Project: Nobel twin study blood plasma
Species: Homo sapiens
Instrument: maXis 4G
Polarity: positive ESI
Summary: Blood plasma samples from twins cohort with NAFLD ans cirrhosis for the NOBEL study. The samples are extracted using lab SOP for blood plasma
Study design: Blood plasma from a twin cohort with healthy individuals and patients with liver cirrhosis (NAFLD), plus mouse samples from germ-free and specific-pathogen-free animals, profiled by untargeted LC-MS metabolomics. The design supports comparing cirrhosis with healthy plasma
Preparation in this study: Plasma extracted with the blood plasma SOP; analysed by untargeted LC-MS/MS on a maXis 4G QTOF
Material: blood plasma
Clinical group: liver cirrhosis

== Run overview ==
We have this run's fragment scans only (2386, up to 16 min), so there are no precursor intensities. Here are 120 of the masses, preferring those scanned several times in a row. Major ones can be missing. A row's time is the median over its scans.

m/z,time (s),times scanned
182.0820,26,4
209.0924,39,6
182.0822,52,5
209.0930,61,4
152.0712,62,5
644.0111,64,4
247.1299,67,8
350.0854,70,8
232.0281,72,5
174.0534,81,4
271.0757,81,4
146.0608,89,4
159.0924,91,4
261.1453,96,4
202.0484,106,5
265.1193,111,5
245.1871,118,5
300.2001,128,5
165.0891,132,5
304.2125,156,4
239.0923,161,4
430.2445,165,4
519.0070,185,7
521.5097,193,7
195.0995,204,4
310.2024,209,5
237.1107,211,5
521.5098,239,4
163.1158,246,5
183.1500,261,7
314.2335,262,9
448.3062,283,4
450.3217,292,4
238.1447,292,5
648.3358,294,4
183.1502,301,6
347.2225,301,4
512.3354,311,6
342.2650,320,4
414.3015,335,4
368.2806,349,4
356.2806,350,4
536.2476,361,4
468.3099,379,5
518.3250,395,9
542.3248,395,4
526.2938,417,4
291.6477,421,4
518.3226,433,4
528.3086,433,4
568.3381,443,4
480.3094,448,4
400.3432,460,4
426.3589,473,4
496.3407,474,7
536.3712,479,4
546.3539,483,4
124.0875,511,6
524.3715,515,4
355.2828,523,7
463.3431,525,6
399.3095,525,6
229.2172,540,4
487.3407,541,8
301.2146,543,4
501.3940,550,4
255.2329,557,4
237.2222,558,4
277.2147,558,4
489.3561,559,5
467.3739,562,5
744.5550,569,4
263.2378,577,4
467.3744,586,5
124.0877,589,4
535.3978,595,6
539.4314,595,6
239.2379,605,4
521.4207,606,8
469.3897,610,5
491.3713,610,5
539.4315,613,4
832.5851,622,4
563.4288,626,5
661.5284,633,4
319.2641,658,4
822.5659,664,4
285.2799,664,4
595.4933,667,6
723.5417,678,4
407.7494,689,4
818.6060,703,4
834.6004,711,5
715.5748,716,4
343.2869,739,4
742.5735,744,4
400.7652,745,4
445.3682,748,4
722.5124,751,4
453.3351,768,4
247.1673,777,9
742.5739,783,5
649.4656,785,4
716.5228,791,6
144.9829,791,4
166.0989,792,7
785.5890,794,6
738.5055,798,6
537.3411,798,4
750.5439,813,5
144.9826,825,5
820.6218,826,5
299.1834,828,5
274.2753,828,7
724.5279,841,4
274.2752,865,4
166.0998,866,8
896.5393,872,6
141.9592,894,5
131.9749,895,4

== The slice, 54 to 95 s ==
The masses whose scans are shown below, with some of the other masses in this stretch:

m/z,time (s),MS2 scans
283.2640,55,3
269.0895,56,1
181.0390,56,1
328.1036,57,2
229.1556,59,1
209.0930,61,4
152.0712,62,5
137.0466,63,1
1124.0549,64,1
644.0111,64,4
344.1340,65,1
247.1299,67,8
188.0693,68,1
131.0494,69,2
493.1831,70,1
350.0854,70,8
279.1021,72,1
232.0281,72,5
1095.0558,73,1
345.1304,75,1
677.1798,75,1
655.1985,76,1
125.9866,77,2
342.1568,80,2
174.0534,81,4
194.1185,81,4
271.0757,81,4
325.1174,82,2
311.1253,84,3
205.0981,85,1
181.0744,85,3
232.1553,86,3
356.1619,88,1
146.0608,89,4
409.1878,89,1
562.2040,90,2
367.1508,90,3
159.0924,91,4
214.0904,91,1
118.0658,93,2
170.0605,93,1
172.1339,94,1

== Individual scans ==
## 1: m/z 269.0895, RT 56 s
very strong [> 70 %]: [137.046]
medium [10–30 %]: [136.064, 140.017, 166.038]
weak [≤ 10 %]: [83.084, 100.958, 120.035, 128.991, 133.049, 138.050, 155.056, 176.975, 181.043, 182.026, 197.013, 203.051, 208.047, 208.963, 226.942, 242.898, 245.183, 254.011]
Ion C10H13N4O5+, likely [M+H]+ of C10H12N4O5; structure open. Confidence 0.84. Class: Purine nucleosides.
Peak formulas, by exact mass: 133.049 = C5H9O4+; 136.064 = C7H8N2O+•; 137.046 = C5H5N4O+; 155.056 = C5H7N4O2+; 166.038 = C7H6N2O3+•
Candidates for C10H12N4O5 [M+H]+, with the chance of each: Allopurinol riboside, OCC1OC(n2ncc3c(O)ncnc32)C(O)C1O (0.26); something else (0.74)

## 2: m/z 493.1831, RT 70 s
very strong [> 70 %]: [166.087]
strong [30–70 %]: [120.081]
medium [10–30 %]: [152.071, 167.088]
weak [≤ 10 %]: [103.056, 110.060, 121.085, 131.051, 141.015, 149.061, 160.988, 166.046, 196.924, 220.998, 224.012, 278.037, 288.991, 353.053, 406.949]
By mass alone: 152.071 C8H10NO2+, 120.081 C8H10N+.

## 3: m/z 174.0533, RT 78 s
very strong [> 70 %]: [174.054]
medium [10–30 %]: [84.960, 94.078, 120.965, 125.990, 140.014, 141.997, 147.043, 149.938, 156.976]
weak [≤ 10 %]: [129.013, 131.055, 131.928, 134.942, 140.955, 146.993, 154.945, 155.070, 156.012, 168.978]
Ion formula probably C8H9NNaO2+. Another ion of the same compound would help confirm this.

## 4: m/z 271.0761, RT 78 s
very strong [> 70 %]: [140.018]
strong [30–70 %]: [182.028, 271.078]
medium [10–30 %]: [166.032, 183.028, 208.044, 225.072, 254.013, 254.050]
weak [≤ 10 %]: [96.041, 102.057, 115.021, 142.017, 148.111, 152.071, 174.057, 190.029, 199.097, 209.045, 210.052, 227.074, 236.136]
[M+H]+ of C11H14N2O4S, probably 3-(Cystein-S-yl)paracetamol, CC(=O)Nc1ccc(O)c(SCC(N)C(=O)O)c1. Confidence 0.73. Class: Carboxylic acids and derivatives.
Peak formulas, by exact mass: 115.021 = C5H7OS+; 140.018 = C6H6NOS+; 142.017 = C2H8NO4S+; 152.071 = C8H10NO2+ from *c1cc(NC(C)=O)ccc1O; 166.032 = C8H8NOS+; 182.028 = C8H8NO2S+ from *Sc1cc(NC(C)=O)ccc1O; 199.097 = C10H15O4+; 208.044 = C10H10NO2S+; 254.050 = C11H12NO4S+; 271.078 = C11H15N2O4S+ (precursor)
Candidates for C11H14N2O4S [M+H]+, with the chance of each: 3-(Cystein-S-yl)paracetamol, CC(=O)Nc1ccc(O)c(SCC(N)C(=O)O)c1 (0.73); something else (0.27)

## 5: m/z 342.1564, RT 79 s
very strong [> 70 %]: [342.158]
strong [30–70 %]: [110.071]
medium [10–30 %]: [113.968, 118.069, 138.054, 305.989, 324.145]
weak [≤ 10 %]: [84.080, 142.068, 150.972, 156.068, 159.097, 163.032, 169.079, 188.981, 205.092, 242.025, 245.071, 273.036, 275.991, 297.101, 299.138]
The ion is C17H20N5O3+. This scan alone may not settle the call.

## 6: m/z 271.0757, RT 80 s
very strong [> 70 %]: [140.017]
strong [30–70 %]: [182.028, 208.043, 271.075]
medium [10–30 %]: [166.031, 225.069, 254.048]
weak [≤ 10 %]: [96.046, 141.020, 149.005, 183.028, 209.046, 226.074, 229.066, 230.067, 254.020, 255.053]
[M+H]+ of C11H14N2O4S, probably 3-(Cystein-S-yl)paracetamol, CC(=O)Nc1ccc(O)c(SCC(N)C(=O)O)c1. Confidence 0.75. Class: Carboxylic acids and derivatives.
Peak formulas, by exact mass: 140.017 = C6H6NOS+; 182.028 = C8H8NO2S+ from *Sc1cc(NC(C)=O)ccc1O; 208.043 = C10H10NO2S+; 225.069 = C10H13N2O2S+; 229.066 = C9H13N2O3S+; 254.048 = C11H12NO4S+; 271.075 = C11H15N2O4S+ (precursor)
Candidates for C11H14N2O4S [M+H]+, with the chance of each: 3-(Cystein-S-yl)paracetamol, CC(=O)Nc1ccc(O)c(SCC(N)C(=O)O)c1 (0.75); something else (0.25)

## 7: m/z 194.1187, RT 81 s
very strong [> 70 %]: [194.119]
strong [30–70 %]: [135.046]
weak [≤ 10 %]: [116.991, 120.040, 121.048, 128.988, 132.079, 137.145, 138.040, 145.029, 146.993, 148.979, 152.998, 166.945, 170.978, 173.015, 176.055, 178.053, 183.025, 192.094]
The ion is C11H16NO2+. This scan alone may not settle the call.

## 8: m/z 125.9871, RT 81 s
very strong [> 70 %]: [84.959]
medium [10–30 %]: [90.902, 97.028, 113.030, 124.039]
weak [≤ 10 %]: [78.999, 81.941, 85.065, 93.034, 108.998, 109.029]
Likely inorganic or metal-containing ion. This scan alone may not settle the call. Confidence 0.64.

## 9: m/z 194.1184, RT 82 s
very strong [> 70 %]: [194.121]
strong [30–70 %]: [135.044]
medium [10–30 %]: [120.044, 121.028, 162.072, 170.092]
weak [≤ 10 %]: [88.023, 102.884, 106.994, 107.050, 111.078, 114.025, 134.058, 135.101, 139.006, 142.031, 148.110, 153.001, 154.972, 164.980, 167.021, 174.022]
Losses from the precursor: C3H9N to 135.044. By mass alone: 107.050 C7H7O+.

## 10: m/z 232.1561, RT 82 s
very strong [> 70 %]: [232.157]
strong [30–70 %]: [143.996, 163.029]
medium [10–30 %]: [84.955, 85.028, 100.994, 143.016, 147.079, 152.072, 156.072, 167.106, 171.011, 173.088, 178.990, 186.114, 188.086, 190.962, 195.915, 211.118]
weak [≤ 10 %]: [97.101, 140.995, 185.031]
The ion is C11H22NO4+. This scan alone may not settle the call. Much of the strong signal is not assigned to this ion.

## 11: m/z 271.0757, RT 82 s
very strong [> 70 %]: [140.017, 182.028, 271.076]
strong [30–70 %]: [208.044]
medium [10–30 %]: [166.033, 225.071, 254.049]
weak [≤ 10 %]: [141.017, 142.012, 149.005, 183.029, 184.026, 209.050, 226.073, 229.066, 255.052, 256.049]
[M+H]+ of C11H14N2O4S, probably 3-(Cystein-S-yl)paracetamol, CC(=O)Nc1ccc(O)c(SCC(N)C(=O)O)c1. Confidence 0.76. Class: Carboxylic acids and derivatives.
Peak formulas, by exact mass: 140.017 = C6H6NOS+; 166.033 = C8H8NOS+; 182.028 = C8H8NO2S+ from *Sc1cc(NC(C)=O)ccc1O; 208.044 = C10H10NO2S+; 225.071 = C10H13N2O2S+; 254.049 = C11H12NO4S+; 271.076 = C11H15N2O4S+ (precursor)
Candidates for C11H14N2O4S [M+H]+, with the chance of each: 3-(Cystein-S-yl)paracetamol, CC(=O)Nc1ccc(O)c(SCC(N)C(=O)O)c1 (0.76); something else (0.24)

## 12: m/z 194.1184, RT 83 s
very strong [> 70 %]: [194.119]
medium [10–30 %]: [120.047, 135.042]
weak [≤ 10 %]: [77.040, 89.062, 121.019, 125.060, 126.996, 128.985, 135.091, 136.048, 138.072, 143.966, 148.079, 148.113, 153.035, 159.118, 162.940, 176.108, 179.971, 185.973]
Ion C11H16NO2+, likely [M+H]+ of C11H15NO2; structure open.

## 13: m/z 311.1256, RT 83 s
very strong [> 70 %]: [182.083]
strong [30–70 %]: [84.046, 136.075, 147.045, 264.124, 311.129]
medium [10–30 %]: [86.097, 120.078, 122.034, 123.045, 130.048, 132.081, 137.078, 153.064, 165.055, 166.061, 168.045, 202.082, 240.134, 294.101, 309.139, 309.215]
Losses from the precursor: C5H7NO3 to 182.083. By mass alone: 132.081 C9H10N+, 123.045 C7H7O2+, 86.097 C5H12N+.

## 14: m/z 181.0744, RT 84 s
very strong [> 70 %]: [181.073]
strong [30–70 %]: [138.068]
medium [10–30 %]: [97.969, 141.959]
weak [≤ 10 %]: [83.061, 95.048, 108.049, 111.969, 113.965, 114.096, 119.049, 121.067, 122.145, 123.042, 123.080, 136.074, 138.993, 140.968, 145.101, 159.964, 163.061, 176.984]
Ion formula probably C10H10N2Na+. Another ion of the same compound would help confirm this.

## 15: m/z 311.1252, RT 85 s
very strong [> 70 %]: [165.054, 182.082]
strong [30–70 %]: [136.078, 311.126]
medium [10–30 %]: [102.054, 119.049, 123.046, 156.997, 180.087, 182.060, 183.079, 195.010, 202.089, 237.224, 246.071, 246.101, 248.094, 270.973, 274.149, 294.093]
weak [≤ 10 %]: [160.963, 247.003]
[M+H]+ of C14H18N2O6; probably Glutamyltyrosine, NC(CCC(=O)NC(Cc1ccc(O)cc1)C(=O)O)C(=O)O or a near isomer.

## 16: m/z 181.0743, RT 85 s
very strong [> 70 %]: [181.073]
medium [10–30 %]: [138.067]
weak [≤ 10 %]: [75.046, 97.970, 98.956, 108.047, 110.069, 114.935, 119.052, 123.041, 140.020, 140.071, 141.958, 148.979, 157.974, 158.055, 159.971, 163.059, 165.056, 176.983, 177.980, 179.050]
Likely inorganic or metal-containing ion. This scan alone may not settle the call. Confidence 0.73.

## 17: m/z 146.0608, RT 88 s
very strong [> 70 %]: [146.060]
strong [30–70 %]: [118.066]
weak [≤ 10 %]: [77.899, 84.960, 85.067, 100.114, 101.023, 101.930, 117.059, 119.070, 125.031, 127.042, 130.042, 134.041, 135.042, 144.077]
The ion is C9H8NO+. This scan alone may not settle the call. Confidence 0.97.
Peak formulas, by exact mass: 118.066 = C8H8N+; 146.060 = C9H8NO+ (precursor)

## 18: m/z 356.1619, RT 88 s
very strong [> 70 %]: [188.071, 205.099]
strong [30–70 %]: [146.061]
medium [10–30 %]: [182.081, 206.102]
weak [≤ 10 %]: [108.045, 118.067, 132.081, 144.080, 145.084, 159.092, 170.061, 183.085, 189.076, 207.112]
Ion formula probably C19H22N3O4+. Confidence 0.77.
Peak formulas, by exact mass: 146.061 = C9H8NO+; 182.081 = C9H12NO3+; 188.071 = C11H10NO2+; 205.099 = C11H13N2O2+
Candidates for C19H21N3O4 [M+H]+, with the chance of each: Cc1noc(C)c1CCC(=O)NC(Cc1c[nH]c2ccccc12)C(=O)O (0.20); Cc1ncc(CO)c(CNC(Cc2c[nH]c3ccccc23)C(=O)O)c1O (0.04); something else (0.76)

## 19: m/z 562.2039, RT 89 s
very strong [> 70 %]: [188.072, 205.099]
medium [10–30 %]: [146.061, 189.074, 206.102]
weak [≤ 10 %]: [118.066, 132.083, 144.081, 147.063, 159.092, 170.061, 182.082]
By mass alone: 159.092 C10H11N2+, 144.081 C10H10N+, 118.066 C8H8N+.

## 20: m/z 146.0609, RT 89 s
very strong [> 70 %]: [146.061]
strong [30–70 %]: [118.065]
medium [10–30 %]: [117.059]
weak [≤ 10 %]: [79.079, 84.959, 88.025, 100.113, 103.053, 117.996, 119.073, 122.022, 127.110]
The ion is C9H8NO+. This scan alone may not settle the call. Confidence 0.97.
Peak formulas, by exact mass: 118.065 = C8H8N+; 146.061 = C9H8NO+ (precursor)

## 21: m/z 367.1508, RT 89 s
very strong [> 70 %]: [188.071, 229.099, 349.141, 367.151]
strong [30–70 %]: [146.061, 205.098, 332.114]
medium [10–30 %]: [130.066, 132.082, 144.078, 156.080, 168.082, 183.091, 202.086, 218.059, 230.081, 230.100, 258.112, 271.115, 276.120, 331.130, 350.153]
[M+H]+ of C17H22N2O7; probably 1-beta-D-Glucopyranosyl-L-tryptophan, NC(Cc1cn(C2OC(CO)C(O)C(O)C2O)c2ccccc12)C(=O)O or a near isomer. Confidence 0.72.
Peak formulas, by exact mass: 130.066 = C9H8N+; 132.082 = C9H10N+; 146.061 = C9H8NO+; 168.082 = C12H10N+; 188.071 = C11H10NO2+; 202.086 = C12H12NO2+; 205.098 = C11H13N2O2+; 218.059 = C12H10O4+•; 229.099 = C13H13N2O2+; 230.081 = C13H12NO3+; 258.112 = C12H18O6+•; 331.130 = C17H19N2O5+; 332.114 = C17H18NO6+; 349.141 = C17H21N2O6+; 367.151 = C17H23N2O7+ (precursor)
Candidates for C17H22N2O7 [M+H]+, with the chance of each: 1-beta-D-Glucopyranosyl-L-tryptophan, NC(Cc1cn(C2OC(CO)C(O)C(O)C2O)c2ccccc12)C(=O)O (0.18); Tryptophan 2-C-mannoside, NC(Cc1c(C2OC(CO)C(O)C(O)C2O)[nH]c2ccccc12)C(=O)O (0.11); something else (0.71)

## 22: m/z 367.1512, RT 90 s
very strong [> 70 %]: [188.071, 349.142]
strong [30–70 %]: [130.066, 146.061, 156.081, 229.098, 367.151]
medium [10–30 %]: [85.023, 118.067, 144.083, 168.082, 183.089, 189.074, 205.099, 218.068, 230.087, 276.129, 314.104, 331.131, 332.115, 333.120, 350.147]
[M+H]+ of C17H22N2O7; probably 1-beta-D-Glucopyranosyl-L-tryptophan, NC(Cc1cn(C2OC(CO)C(O)C(O)C2O)c2ccccc12)C(=O)O or a near isomer. Confidence 0.81.
Peak formulas, by exact mass: 130.066 = C9H8N+; 146.061 = C9H8NO+; 156.081 = C11H10N+; 168.082 = C12H10N+; 183.089 = C9H13NO3+•; 188.071 = C11H10NO2+; 205.099 = C11H13N2O2+; 218.068 = C11H10N2O3+•; 229.098 = C13H13N2O2+; 314.104 = C17H16NO5+; 331.131 = C17H19N2O5+; 332.115 = C17H18NO6+; 349.142 = C17H21N2O6+; 367.151 = C17H23N2O7+ (precursor)

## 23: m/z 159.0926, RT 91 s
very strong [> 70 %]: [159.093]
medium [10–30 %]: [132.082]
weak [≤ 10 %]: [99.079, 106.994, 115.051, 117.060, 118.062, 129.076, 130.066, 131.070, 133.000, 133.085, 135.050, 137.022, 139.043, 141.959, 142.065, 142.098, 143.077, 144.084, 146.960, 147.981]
Ion C10H11N2+, likely [M+H]+ of C10H10N2; structure open.

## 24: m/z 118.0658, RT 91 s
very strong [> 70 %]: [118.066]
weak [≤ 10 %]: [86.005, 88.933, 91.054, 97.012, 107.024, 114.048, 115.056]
The ion is C8H8N+. This scan alone may not settle the call.

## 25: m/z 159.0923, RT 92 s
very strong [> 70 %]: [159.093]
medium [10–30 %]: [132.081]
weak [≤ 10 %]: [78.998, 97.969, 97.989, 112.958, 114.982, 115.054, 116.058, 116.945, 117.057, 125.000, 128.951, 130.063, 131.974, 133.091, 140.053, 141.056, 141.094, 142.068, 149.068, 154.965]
Ion C10H11N2+, likely [M+H]+ of C10H10N2; structure open. Confidence 0.90.
Peak formulas, by exact mass: 115.054 = C9H7+; 132.081 = C9H10N+; 159.093 = C10H11N2+ (precursor)
Candidates for C10H10N2 [M+H]+, with the chance of each: 1,5-Naphthalenediamine, Nc1cccc2c(N)cccc12 (0.26); 1,8-Diaminonaphthalene, Nc1cccc2cccc(N)c12 (0.08); naphthalene-2,6-diamine, Nc1ccc2cc(N)ccc2c1 (0.06); something else (0.60)

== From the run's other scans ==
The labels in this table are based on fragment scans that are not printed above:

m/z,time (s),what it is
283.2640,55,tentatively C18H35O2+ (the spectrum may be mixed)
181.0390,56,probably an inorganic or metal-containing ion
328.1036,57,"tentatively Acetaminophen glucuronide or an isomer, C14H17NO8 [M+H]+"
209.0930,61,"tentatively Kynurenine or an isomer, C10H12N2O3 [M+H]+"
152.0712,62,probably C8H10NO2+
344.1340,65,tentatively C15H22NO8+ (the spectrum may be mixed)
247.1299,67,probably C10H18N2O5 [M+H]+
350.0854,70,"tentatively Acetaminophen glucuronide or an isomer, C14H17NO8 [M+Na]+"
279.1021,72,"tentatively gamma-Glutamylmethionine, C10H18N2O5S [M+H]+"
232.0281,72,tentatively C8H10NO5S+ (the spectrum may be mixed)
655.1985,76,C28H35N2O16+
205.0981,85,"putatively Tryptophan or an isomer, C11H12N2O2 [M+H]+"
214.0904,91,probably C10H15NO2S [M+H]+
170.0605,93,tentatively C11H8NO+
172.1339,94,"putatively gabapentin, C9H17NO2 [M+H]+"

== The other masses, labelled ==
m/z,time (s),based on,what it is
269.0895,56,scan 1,probably C10H12N4O5 [M+H]+
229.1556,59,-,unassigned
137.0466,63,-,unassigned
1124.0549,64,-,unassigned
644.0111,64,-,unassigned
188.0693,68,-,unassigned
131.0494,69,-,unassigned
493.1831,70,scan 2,unassigned
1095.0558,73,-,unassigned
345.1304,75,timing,probably [M+NH4]+ of the molecule that gives 350.0854 (tentatively Acetaminophen glucuronide or an isomer)
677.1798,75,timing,probably [2M+Na]+ of the molecule that gives 350.0854 (tentatively Acetaminophen glucuronide or an isomer)
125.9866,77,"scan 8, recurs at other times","probably an inorganic or metal-containing ion (perhaps background, or a peak's tail)"
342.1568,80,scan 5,probably C17H20N5O3+
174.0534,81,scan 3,tentatively C8H9NNaO2+
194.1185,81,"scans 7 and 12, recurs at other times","probably C11H15NO2 [M+H]+ (perhaps background, or a peak's tail)"
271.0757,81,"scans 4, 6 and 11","likely 3-(Cystein-S-yl)paracetamol, C11H14N2O4S [M+H]+"
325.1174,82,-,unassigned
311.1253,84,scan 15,"likely Glutamyltyrosine or an isomer, C14H18N2O6 [M+H]+"
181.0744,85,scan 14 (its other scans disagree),tentatively C10H10N2Na+
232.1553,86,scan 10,probably C11H22NO4+ (the spectrum may be mixed)
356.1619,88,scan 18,tentatively C19H22N3O4+
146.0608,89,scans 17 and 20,probably C9H8NO+
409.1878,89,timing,probably [2M+H]+ of the molecule that gives 205.0981 (putatively Tryptophan or an isomer)
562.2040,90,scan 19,unassigned
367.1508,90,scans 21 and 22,"likely 1-beta-D-Glucopyranosyl-L-tryptophan or an isomer, C17H22N2O7 [M+H]+"
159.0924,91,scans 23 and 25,probably C10H10N2 [M+H]+
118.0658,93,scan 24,probably C8H8N+

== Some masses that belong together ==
- At 70 s, 3 masses probably come from one molecule, tentatively Acetaminophen glucuronide or an isomer (C14H17NO8): 350.0854 [M+Na]+, 345.1304 [M+NH4]+ and 677.1798 [2M+Na]+.
- At 85 s, 2 masses probably come from one molecule, putatively Tryptophan or an isomer (C11H12N2O2): 205.0981 [M+H]+ and 409.1878 [2M+H]+.